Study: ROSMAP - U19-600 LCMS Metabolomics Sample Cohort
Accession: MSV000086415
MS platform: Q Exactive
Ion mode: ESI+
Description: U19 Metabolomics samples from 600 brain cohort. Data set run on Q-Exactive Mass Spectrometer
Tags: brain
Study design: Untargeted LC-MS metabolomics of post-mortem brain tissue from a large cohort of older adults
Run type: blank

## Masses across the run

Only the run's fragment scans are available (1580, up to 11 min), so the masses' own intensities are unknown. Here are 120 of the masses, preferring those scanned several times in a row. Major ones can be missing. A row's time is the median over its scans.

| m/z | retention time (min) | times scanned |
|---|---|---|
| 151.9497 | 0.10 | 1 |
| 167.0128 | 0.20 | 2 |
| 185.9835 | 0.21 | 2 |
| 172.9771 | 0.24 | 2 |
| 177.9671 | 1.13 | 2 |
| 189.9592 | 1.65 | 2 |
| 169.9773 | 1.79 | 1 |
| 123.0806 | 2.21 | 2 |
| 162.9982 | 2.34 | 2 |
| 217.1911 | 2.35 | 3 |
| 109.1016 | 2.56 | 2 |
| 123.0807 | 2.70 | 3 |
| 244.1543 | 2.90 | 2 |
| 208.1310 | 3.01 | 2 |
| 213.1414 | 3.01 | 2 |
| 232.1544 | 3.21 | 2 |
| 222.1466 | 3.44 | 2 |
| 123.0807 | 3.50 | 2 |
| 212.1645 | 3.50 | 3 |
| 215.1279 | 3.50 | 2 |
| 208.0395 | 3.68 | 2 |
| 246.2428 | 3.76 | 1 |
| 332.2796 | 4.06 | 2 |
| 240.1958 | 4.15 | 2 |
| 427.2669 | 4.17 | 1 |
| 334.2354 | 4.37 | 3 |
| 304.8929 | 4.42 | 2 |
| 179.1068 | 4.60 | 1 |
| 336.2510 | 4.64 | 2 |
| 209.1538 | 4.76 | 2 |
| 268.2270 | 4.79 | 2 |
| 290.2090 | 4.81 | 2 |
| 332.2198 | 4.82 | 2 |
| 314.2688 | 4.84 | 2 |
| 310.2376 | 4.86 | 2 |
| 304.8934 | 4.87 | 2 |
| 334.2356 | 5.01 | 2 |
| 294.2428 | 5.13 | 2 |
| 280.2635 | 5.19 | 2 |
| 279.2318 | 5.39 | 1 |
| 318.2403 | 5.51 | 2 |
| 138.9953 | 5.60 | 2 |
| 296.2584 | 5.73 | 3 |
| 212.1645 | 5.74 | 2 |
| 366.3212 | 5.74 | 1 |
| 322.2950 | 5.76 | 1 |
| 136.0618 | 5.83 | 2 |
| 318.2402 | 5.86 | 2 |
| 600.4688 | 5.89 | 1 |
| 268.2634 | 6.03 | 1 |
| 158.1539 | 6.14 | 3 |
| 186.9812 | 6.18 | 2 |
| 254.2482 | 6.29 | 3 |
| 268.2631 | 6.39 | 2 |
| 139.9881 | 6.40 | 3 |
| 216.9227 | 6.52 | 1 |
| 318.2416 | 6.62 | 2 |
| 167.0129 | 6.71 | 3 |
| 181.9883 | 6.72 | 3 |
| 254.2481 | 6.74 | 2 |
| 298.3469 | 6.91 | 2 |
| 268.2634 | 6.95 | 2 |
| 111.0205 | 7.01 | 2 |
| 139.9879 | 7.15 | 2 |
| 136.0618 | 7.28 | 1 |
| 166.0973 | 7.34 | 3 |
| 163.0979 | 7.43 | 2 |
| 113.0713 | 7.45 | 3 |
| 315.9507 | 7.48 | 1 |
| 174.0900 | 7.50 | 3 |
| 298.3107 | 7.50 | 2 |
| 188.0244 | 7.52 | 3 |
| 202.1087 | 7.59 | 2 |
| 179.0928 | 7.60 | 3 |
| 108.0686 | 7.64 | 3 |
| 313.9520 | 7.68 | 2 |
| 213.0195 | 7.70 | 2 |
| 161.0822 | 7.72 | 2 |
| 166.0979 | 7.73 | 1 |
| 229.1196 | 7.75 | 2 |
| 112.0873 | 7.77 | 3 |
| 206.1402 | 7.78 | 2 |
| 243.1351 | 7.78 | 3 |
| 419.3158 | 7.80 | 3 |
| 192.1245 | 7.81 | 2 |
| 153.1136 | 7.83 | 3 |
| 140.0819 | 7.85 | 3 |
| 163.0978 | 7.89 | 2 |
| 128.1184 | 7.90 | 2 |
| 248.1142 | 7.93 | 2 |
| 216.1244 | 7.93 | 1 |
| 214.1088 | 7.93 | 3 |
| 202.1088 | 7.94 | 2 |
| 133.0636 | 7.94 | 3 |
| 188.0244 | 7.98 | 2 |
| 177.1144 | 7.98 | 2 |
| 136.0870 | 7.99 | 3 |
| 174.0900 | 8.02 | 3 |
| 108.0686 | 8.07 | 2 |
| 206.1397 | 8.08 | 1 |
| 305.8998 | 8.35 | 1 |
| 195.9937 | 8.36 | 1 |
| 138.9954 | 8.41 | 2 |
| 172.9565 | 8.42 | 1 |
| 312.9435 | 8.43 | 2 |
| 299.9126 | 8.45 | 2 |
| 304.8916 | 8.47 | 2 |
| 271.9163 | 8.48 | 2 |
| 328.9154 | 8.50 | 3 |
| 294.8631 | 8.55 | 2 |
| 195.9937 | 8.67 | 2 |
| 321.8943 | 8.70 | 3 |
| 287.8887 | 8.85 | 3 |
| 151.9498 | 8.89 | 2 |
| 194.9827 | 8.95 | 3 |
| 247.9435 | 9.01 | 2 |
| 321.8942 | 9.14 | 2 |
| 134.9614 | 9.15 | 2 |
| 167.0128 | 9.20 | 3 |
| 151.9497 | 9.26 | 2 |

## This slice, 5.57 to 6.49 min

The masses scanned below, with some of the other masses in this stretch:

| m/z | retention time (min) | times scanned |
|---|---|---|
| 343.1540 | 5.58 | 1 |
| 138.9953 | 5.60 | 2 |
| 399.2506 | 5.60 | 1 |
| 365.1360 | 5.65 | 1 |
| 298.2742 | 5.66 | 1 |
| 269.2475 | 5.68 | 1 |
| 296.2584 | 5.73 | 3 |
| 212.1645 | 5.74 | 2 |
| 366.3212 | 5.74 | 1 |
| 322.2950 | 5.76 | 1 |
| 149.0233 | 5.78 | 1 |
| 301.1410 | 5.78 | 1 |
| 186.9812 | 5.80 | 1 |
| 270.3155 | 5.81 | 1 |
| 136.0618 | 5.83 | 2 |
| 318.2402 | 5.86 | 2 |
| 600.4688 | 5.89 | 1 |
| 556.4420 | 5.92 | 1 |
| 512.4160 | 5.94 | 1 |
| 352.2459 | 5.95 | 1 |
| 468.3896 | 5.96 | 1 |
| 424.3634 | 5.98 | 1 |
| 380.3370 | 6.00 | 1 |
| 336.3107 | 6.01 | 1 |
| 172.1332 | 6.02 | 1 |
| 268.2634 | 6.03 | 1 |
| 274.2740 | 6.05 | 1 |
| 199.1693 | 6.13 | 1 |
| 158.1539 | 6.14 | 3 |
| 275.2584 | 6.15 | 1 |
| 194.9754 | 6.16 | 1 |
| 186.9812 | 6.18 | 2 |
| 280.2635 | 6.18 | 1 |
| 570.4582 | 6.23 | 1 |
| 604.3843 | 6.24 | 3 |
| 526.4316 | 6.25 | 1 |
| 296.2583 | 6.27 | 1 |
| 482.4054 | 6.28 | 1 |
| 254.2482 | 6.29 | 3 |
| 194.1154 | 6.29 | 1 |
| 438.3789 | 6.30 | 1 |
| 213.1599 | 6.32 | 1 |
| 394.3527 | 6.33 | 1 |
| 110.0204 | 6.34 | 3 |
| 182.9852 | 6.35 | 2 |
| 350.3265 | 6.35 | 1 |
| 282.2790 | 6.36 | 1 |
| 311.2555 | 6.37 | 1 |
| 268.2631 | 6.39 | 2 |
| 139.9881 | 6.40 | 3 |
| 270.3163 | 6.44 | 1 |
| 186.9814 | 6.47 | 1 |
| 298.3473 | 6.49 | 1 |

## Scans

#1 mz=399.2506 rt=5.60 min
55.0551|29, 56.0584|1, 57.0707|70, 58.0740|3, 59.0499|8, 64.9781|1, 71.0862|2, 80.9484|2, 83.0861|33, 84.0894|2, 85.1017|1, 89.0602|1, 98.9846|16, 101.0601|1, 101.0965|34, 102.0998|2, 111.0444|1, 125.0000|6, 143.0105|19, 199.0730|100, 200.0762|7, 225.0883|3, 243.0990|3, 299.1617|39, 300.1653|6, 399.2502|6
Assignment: Best structure, with high confidence: Tri(butoxyethyl)phosphate, CCCCOCCOP(=O)(OCCOCCCC)OCCOCCCC (C18H39O7P, [M+H]+). (p = 0.97).
Peaks: 399.2502 = precursor; 299.1617 = C12H28O6P+; 199.0730 = C6H16O5P+; 143.0105 = C2H8O5P+; 125.0000 = C2H6O4P+; 101.0965 = C6H13O+; 98.9846 = H4O4P+; 83.0861 = C6H11+; 59.0499 = C3H7O+; 57.0707 = C4H9+; 55.0551 = C4H7+
Structure candidates for C18H39O7P [M+H]+, most likely first: Tri(butoxyethyl)phosphate, CCCCOCCOP(=O)(OCCOCCCC)OCCOCCCC, p=0.97; none of these, p=0.03

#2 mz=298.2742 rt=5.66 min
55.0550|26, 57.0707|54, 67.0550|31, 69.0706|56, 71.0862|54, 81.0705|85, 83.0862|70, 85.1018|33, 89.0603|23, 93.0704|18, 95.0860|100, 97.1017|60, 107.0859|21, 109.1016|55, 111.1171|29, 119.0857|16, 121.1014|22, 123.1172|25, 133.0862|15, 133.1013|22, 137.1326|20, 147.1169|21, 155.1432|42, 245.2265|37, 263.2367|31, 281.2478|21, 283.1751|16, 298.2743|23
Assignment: The ion is C18H36NO2+. (p = 1.00).
Peaks: 298.2743 = precursor; 281.2478 = C18H33O2+ (loss of NH3); 263.2367 = C18H31O+ (loss of H2O + NH3); 245.2265 = C18H29+ (loss of 2 H2O + NH3); 155.1432 = C10H19O+; 147.1169 = C11H15+; 137.1326 = C10H17+; 133.1013 = C10H13+; 123.1172 = C9H15+; 121.1014 = C9H13+; 119.0857 = C9H11+; 111.1171 = C8H15+; 109.1016 = C8H13+; 107.0859 = C8H11+; 97.1017 = C7H13+; 95.0860 = C7H11+; 93.0704 = C7H9+; 85.1018 = C6H13+; 83.0862 = C6H11+; 81.0705 = C6H9+; 71.0862 = C5H11+; 69.0706 = C5H9+; 67.0550 = C5H7+; 57.0707 = C4H9+; 55.0550 = C4H7+

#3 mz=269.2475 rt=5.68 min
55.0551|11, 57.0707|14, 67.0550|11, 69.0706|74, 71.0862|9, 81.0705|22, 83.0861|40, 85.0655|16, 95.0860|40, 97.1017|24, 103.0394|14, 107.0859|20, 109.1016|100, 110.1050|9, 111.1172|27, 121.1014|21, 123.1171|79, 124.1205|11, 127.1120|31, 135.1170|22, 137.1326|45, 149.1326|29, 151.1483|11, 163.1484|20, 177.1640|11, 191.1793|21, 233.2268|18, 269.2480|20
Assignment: Likely formula C17H32O2 ([M+H]+, ion C17H33O2+). (p = 0.86).
Peaks: 269.2480 = precursor; 233.2268 = C17H29+ (loss of 2 H2O); 191.1793 = C14H23+; 151.1483 = C11H19+; 137.1326 = C10H17+; 135.1170 = C10H15+; 127.1120 = C8H15O+; 123.1171 = C9H15+; 121.1014 = C9H13+; 111.1172 = C8H15+; 109.1016 = C8H13+; 107.0859 = C8H11+; 97.1017 = C7H13+; 95.0860 = C7H11+; 85.0655 = C5H9O+; 83.0861 = C6H11+; 81.0705 = C6H9+; 71.0862 = C5H11+; 69.0706 = C5H9+; 67.0550 = C5H7+; 57.0707 = C4H9+; 55.0551 = C4H7+
Structure candidates for C17H32O2 [M+H]+, most likely first: CC(O)CC1C(C)(O)CCC2C(C)(C)CCCC21C, p=0.16; none of these, p=0.84

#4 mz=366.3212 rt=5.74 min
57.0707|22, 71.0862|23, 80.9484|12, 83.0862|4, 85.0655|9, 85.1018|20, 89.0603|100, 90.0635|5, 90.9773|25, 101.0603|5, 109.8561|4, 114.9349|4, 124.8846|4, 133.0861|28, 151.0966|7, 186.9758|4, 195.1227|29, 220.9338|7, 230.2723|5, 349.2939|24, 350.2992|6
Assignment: Likely formula C19H40O5 ([M+NH4]+, ion C19H44NO5+). (p = 0.96). Class: Organooxygen compounds.
Peaks: 195.1227 = C8H19O5+; 151.0966 = C6H15O4+; 101.0603 = C5H9O2+; 85.1018 = C6H13+; 85.0655 = C5H9O+; 83.0862 = C6H11+; 71.0862 = C5H11+; 57.0707 = C4H9+
Structure candidates for C19H40O5 [M+NH4]+, most likely first: 2-[2-[2-(2-undecoxyethoxy)ethoxy]ethoxy]ethanol, CCCCCCCCCCCOCCOCCOCCOCCO, p=0.50; 2-[2-[2-[2-(9-methyldecoxy)ethoxy]ethoxy]ethoxy]ethanol, CC(C)CCCCCCCCOCCOCCOCCOCCO, p=0.04; none of these, p=0.46

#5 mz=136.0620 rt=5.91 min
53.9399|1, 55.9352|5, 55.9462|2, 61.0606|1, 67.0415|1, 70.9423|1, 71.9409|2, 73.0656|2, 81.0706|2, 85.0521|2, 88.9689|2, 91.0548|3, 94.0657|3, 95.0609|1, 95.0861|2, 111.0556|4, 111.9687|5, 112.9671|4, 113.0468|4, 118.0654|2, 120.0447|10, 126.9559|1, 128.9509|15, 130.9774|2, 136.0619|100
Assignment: Tentative composition C5H6N5+. This spectrum alone may not be enough to confirm it.

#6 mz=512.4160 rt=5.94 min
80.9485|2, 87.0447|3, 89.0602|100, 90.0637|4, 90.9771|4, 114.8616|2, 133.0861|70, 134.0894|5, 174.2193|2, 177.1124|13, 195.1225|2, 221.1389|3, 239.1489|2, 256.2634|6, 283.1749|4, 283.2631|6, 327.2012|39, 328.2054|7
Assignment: Likely formula C26H54O8 ([M+NH4]+, ion C26H58NO8+). (p = 0.95). Class: Organooxygen compounds.
Peaks: 327.2012 = C14H31O8+; 256.2634 = C16H34NO+; 177.1124 = C8H17O4+; 133.0861 = C6H13O3+; 89.0602 = C4H9O2+

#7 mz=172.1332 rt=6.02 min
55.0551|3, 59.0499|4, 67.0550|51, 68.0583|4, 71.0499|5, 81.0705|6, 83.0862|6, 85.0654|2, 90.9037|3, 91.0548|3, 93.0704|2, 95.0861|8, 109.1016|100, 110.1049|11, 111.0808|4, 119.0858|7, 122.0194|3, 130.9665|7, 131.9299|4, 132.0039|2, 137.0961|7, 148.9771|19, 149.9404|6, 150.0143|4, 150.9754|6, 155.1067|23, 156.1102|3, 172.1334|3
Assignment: Likely formula C9H14O2 ([M+NH4]+, ion C9H18NO2+). (p = 0.95).
Peaks: 172.1334 = precursor; 155.1067 = C9H15O2+ (loss of NH3); 137.0961 = C9H13O+ (loss of H2O + NH3); 119.0858 = C9H11+ (loss of 2 H2O + NH3); 109.1016 = C8H13+ (loss of CH5NO2); 95.0861 = C7H11+ (loss of C2H7NO2); 83.0862 = C6H11+ (loss of C3H7NO2); 81.0705 = C6H9+ (loss of C3H9NO2); 71.0499 = C4H7O+; 67.0550 = C5H7+

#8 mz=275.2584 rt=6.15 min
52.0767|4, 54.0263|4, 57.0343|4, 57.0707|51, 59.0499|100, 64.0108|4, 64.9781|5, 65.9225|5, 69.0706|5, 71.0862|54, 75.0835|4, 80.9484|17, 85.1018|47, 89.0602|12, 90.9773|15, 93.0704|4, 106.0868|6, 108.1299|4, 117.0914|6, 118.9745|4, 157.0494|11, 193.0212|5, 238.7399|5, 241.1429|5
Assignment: Likely formula C16H34O3 ([M+H]+, ion C16H35O3+). (p = 0.95).
Peaks: 117.0914 = C6H13O2+; 93.0704 = C7H9+; 85.1018 = C6H13+; 71.0862 = C5H11+; 69.0706 = C5H9+; 59.0499 = C3H7O+; 57.0707 = C4H9+; 57.0343 = C3H5O+
Structure candidates for C16H34O3 [M+H]+, most likely first: 1-(1-decoxypropan-2-yloxy)propan-2-ol, CCCCCCCCCCOCC(C)OCC(C)O, p=0.11; CC(C)CCCC(C)CCOCC(C)OCC(C)O (in silico), p=0.08; none of these, p=0.81

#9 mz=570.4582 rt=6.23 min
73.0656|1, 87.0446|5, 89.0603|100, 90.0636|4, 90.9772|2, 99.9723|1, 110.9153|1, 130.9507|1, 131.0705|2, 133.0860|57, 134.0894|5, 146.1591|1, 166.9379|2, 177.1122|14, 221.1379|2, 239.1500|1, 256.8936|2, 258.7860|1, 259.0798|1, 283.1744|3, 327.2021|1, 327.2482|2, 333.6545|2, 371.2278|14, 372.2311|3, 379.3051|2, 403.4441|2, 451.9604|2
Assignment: Likely formula C29H60O9 ([M+NH4]+, ion C29H64NO9+). (p = 0.96).
Peaks: 371.2278 = C16H35O9+; 177.1122 = C8H17O4+; 133.0860 = C6H13O3+; 89.0603 = C4H9O2+; 87.0446 = C4H7O2+
Structure candidates for C29H60O9 [M+NH4]+, most likely first: CCCCCCCCCCCC(C)OCCOCCOCCOCCOCCOCCOCCOCCO, p=0.26; CCCCCCCCCCCCCOCCOCCOCCOCCOCCOCCOCCOCCO, p=0.14; CCCCCCCCCCC(CC)OCCOCCOCCOCCOCCOCCOCCOCCO (in silico), p=0.04; CCCCCCC(CCCCCC)OCCOCCOCCOCCOCCOCCOCCOCCO (in silico), p=0.03; none of these, p=0.53

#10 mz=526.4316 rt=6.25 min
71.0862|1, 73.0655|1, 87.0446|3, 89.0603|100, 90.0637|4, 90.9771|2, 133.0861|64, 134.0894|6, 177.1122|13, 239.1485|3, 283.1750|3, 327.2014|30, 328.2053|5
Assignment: Likely formula C27H56O8 ([M+NH4]+, ion C27H60NO8+). (p = 0.98).
Peaks: 327.2014 = C14H31O8+
Structure candidates for C27H56O8 [M+NH4]+, most likely first: CCCCCCCCCCCCCOCCOCCOCCOCCOCCOCCOCCO, p=0.19; CCCCCCCCCCCC(C)OCCOCCOCCOCCOCCOCCOCCO (in silico), p=0.10; none of these, p=0.71

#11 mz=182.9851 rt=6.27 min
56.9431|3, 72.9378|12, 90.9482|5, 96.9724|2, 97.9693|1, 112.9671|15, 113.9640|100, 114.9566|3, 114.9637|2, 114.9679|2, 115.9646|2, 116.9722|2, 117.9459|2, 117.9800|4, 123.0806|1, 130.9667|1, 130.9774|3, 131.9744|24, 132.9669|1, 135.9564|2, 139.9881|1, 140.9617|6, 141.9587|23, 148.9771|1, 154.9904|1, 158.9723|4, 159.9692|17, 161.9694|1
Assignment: Likely inorganic or metal-containing ion. (p = 0.80)

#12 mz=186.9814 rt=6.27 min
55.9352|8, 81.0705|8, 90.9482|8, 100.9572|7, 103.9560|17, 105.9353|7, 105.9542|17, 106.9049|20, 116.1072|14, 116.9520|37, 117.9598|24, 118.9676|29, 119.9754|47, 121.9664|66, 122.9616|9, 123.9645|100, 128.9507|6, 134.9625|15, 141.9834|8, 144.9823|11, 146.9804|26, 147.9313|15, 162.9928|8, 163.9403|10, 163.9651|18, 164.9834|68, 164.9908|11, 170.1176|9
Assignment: Likely inorganic or metal-containing ion. (p = 0.80)

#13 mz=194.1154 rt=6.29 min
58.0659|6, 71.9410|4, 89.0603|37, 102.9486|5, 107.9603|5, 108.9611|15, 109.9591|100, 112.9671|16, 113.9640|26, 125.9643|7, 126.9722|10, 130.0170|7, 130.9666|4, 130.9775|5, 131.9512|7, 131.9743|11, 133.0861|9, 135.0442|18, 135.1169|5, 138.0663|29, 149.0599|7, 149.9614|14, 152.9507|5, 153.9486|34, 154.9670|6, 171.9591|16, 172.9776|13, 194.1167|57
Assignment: Tentative composition C9H17NNaO2+. This ion alone may not settle the call. Some main peaks are unassigned, so the spectrum may be mixed.

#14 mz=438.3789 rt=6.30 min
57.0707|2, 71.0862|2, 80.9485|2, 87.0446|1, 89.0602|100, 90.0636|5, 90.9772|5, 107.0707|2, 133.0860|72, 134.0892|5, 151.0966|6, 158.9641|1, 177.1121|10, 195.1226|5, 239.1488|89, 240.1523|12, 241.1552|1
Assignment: Likely formula C23H48O6 ([M+NH4]+, ion C23H52NO6+). (p = 0.90). Class: Organooxygen compounds.
Peaks: 239.1488 = C10H23O6+; 195.1226 = C8H19O5+; 151.0966 = C6H15O4+
Structure candidates for C23H48O6 [M+NH4]+, most likely first: 2-[2-[2-[2-(2-tridecoxyethoxy)ethoxy]ethoxy]ethoxy]ethanol, CCCCCCCCCCCCCOCCOCCOCCOCCOCCO, p=0.13; CCCCCCCCCCCC(C)OCCOCCOCCOCCOCCO (in silico), p=0.08; CCCCCCCC(CCCCC)OCCOCCOCCOCCOCCO, p=0.03; none of these, p=0.76

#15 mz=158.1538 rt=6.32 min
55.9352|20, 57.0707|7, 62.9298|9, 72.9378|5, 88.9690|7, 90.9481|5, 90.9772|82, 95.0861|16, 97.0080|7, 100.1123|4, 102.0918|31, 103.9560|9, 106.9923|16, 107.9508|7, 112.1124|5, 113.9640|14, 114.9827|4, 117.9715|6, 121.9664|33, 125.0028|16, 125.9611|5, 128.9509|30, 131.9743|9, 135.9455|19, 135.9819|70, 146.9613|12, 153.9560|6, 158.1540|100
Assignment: Tentative composition C9H20NO+. Some main peaks are unassigned, so the spectrum may be mixed.

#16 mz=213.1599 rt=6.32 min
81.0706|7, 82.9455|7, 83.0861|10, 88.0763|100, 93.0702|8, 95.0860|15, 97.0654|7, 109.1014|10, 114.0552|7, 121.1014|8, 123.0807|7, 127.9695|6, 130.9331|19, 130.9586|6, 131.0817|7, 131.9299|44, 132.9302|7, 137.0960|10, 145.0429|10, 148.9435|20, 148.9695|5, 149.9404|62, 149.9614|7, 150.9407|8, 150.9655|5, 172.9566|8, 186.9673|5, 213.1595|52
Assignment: Likely formula C11H20N2O2 ([M+H]+, ion C11H21N2O2+).

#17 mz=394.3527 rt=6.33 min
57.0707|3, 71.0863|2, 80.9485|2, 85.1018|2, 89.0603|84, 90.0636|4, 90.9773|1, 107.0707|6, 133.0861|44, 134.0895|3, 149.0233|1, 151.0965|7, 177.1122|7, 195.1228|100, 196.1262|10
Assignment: Likely formula C21H44O5 ([M+NH4]+, ion C21H48NO5+). (p = 0.98).
Peaks: 195.1228 = C8H19O5+; 151.0965 = C6H15O4+; 107.0707 = C4H11O3+
Structure candidates for C21H44O5 [M+NH4]+, most likely first: 2-[2-[2-(2-tridecoxyethoxy)ethoxy]ethoxy]ethanol, CCCCCCCCCCCCCOCCOCCOCCOCCO, p=0.13; 2-[2-[2-(2-tridecan-7-yloxyethoxy)ethoxy]ethoxy]ethanol, CCCCCCC(CCCCCC)OCCOCCOCCOCCO, p=0.06; CCCCCCCCCCCC(C)OCCOCCOCCOCCO (in silico), p=0.04; none of these, p=0.77

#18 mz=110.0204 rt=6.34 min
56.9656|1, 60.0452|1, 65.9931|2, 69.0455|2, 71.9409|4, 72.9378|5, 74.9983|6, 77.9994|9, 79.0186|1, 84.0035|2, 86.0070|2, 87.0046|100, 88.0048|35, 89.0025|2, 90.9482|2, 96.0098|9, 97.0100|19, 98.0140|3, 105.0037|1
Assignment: Likely inorganic or metal-containing ion. A better scan would help confirm this. (p = 0.89)

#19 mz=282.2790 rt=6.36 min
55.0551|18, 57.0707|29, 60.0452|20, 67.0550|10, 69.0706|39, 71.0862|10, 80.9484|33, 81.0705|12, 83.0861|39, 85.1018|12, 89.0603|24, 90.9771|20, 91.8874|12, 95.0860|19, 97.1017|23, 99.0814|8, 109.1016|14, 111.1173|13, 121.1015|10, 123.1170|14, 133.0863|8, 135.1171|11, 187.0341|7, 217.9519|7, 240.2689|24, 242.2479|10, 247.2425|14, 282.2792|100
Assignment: The ion is C18H36NO+. (p = 1.00).
Peaks: 282.2792 = precursor; 247.2425 = C18H31+ (loss of H2O + NH3); 242.2479 = C15H32NO+ (loss of C3H4); 240.2689 = C16H34N+ (loss of C2H2O); 135.1171 = C10H15+; 123.1170 = C9H15+; 121.1015 = C9H13+; 111.1173 = C8H15+; 109.1016 = C8H13+; 99.0814 = C6H11O+; 97.1017 = C7H13+; 95.0860 = C7H11+; 85.1018 = C6H13+; 83.0861 = C6H11+; 81.0705 = C6H9+; 71.0862 = C5H11+; 69.0706 = C5H9+; 67.0550 = C5H7+; 60.0452 = C2H6NO+; 57.0707 = C4H9+; 55.0551 = C4H7+
Structure candidates, most likely first: CCCCCCC=CCCCCCCCCNC(C)=O as [M+H]+ (in silico), p=0.08; N-[(2S,3R)-3-hydroxyhexadecan-2-yl]acetamide, CCCCCCCCCCCCCC(O)C(C)NC(C)=O as [M+H-H2O]+, p=0.04; none of these, p=0.88

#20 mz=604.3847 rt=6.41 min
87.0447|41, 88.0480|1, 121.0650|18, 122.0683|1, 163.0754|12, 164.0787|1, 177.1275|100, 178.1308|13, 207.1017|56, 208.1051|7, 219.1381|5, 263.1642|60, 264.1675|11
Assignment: Likely Cc1cc(CCC(=O)OCCOCCOCCOC(=O)CCc2cc(C)c(O)c(C(C)(C)C)c2)cc(C(C)(C)C)c1O (C34H50O8, [M+NH4]+). (p = 0.85). Class: Benzene and substituted derivatives.
Peaks: 263.1642 = C16H23O3+; 219.1381 = C14H19O2+; 207.1017 = C12H15O3+; 177.1275 = C12H17O+; 163.0754 = C10H11O2+; 121.0650 = C8H9O+; 87.0447 = C4H7O2+
Structure candidates for C34H50O8 [M+NH4]+, most likely first: Cc1cc(CCC(=O)OCCOCCOCCOC(=O)CCc2cc(C)c(O)c(C(C)(C)C)c2)cc(C(C)(C)C)c1O, p=0.85; none of these, p=0.15

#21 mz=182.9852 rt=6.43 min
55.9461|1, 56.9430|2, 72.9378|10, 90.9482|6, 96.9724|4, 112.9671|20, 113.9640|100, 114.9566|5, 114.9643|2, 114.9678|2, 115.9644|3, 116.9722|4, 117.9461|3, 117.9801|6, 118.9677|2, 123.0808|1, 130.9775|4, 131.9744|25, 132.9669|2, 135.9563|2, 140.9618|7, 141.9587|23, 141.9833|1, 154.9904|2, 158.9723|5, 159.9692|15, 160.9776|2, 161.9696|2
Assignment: Likely inorganic or metal-containing ion. (p = 0.80)

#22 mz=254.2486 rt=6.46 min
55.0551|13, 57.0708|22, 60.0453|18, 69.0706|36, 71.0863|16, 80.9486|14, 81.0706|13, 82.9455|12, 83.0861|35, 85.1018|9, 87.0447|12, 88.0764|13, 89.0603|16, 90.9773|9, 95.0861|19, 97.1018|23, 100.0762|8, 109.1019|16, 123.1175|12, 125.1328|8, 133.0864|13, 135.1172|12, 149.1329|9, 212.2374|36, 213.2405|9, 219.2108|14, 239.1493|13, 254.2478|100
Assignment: Likely formula C16H31NO ([M+H]+, ion C16H32NO+). A better scan would help confirm this. (p = 0.84).
Peaks: 254.2478 = precursor; 219.2108 = C16H27+ (loss of H2O + NH3); 212.2374 = C14H30N+ (loss of C2H2O); 135.1172 = C10H15+; 125.1328 = C9H17+; 123.1175 = C9H15+; 109.1019 = C8H13+; 100.0762 = C5H10NO+; 97.1018 = C7H13+; 95.0861 = C7H11+; 88.0764 = C4H10NO+; 85.1018 = C6H13+; 83.0861 = C6H11+; 81.0706 = C6H9+; 71.0863 = C5H11+; 69.0706 = C5H9+; 60.0453 = C2H6NO+; 57.0708 = C4H9+; 55.0551 = C4H7+
Structure candidates for C16H31NO [M+H]+, most likely first: N-[(E)-tetradec-2-enyl]acetamide, CCCCCCCCCCCC=CCNC(C)=O, p=0.13; azacycloheptadecan-2-one, O=C1CCCCCCCCCCCCCCCN1, p=0.04; N-ethenyltetradecanamide, C=CNC(=O)CCCCCCCCCCCCC, p=0.03; none of these, p=0.80

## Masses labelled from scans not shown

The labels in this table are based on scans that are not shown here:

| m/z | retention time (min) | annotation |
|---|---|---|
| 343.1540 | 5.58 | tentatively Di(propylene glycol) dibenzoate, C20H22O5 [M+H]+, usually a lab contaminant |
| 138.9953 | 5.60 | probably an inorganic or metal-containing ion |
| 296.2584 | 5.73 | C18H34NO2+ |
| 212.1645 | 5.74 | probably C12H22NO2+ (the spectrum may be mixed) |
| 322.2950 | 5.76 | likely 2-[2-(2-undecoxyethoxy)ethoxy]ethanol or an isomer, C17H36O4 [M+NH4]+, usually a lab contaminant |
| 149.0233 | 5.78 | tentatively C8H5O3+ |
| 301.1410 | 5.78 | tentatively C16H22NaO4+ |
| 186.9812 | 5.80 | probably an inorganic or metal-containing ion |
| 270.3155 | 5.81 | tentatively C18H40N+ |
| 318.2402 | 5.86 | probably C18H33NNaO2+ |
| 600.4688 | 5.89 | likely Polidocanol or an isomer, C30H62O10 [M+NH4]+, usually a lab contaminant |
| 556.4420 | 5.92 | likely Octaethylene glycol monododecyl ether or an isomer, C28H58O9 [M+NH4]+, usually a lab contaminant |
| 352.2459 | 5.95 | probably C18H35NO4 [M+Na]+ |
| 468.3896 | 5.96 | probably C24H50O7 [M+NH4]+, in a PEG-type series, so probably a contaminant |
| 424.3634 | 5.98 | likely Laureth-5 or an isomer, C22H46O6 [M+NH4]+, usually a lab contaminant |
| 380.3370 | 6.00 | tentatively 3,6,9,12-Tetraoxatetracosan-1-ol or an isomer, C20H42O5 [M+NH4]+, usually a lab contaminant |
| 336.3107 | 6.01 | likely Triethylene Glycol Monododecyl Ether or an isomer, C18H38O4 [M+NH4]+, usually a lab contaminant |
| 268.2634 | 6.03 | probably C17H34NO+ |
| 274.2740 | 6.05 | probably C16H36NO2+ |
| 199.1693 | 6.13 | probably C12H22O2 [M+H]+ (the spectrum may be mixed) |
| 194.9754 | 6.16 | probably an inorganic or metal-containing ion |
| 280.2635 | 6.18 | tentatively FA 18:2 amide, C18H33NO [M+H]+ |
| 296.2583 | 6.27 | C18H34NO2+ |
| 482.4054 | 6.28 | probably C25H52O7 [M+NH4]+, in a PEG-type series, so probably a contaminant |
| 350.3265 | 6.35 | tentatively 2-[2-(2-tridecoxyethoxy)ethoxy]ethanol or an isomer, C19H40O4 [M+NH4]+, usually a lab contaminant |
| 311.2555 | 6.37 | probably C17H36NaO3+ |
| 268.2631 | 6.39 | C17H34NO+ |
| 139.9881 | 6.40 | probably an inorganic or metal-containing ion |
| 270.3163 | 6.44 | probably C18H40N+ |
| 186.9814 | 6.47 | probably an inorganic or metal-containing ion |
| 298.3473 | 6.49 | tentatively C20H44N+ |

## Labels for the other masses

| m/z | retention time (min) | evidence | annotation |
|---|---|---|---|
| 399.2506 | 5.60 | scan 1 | Tri(butoxyethyl)phosphate, C18H39O7P [M+H]+, usually a lab contaminant |
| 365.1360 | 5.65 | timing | probably [M+Na]+ of the molecule that gives 343.1540 (tentatively Di(propylene glycol) dibenzoate), usually a lab contaminant |
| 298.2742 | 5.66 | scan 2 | C18H36NO2+ |
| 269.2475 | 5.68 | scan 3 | probably C17H32O2 [M+H]+ |
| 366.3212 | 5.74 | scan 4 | probably C19H40O5 [M+NH4]+ |
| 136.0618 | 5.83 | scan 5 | tentatively C5H6N5+ |
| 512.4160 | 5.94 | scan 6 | probably C26H54O8 [M+NH4]+, in a PEG-type series, so probably a contaminant |
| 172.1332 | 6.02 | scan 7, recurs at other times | probably C9H14O2 [M+NH4]+ (perhaps background, or a peak's tail) |
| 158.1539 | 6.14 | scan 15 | tentatively C9H20NO+ (the spectrum may be mixed) |
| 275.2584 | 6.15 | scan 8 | probably C16H34O3 [M+H]+ |
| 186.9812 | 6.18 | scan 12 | probably an inorganic or metal-containing ion |
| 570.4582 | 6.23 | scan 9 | probably C29H60O9 [M+NH4]+, in a PEG-type series, so probably a contaminant |
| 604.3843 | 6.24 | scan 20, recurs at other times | likely Cc1cc(CCC(=O)OCCOCCOCCOC(=O)CCc2cc(C)c(O)c(C(C)(C)C)c2)cc(C(C)(C)C)c1O, C34H50O8 [M+NH4]+, usually a lab contaminant (perhaps background, or a peak's tail) |
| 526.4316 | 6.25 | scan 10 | probably C27H56O8 [M+NH4]+, in a PEG-type series, so probably a contaminant |
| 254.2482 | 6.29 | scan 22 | probably C16H31NO [M+H]+ |
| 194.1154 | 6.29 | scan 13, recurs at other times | tentatively C9H17NNaO2+ (the spectrum may be mixed) (perhaps background, or a peak's tail) |
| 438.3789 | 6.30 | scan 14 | probably C23H48O6 [M+NH4]+, in a PEG-type series, so probably a contaminant |
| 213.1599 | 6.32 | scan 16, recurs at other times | probably C11H20N2O2 [M+H]+ (perhaps background, or a peak's tail) |
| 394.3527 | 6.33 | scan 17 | probably C21H44O5 [M+NH4]+, in a PEG-type series, so probably a contaminant |
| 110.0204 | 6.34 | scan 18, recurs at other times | probably an inorganic or metal-containing ion (perhaps background, or a peak's tail) |
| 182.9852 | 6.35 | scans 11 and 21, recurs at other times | probably an inorganic or metal-containing ion (perhaps background, or a peak's tail) |
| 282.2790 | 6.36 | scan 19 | C18H36NO+ |

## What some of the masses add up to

- At 5.58 min, 2 masses probably come from one molecule, tentatively Di(propylene glycol) dibenzoate (C20H22O5), usually a lab contaminant: 343.1540 [M+H]+ and 365.1360 [M+Na]+.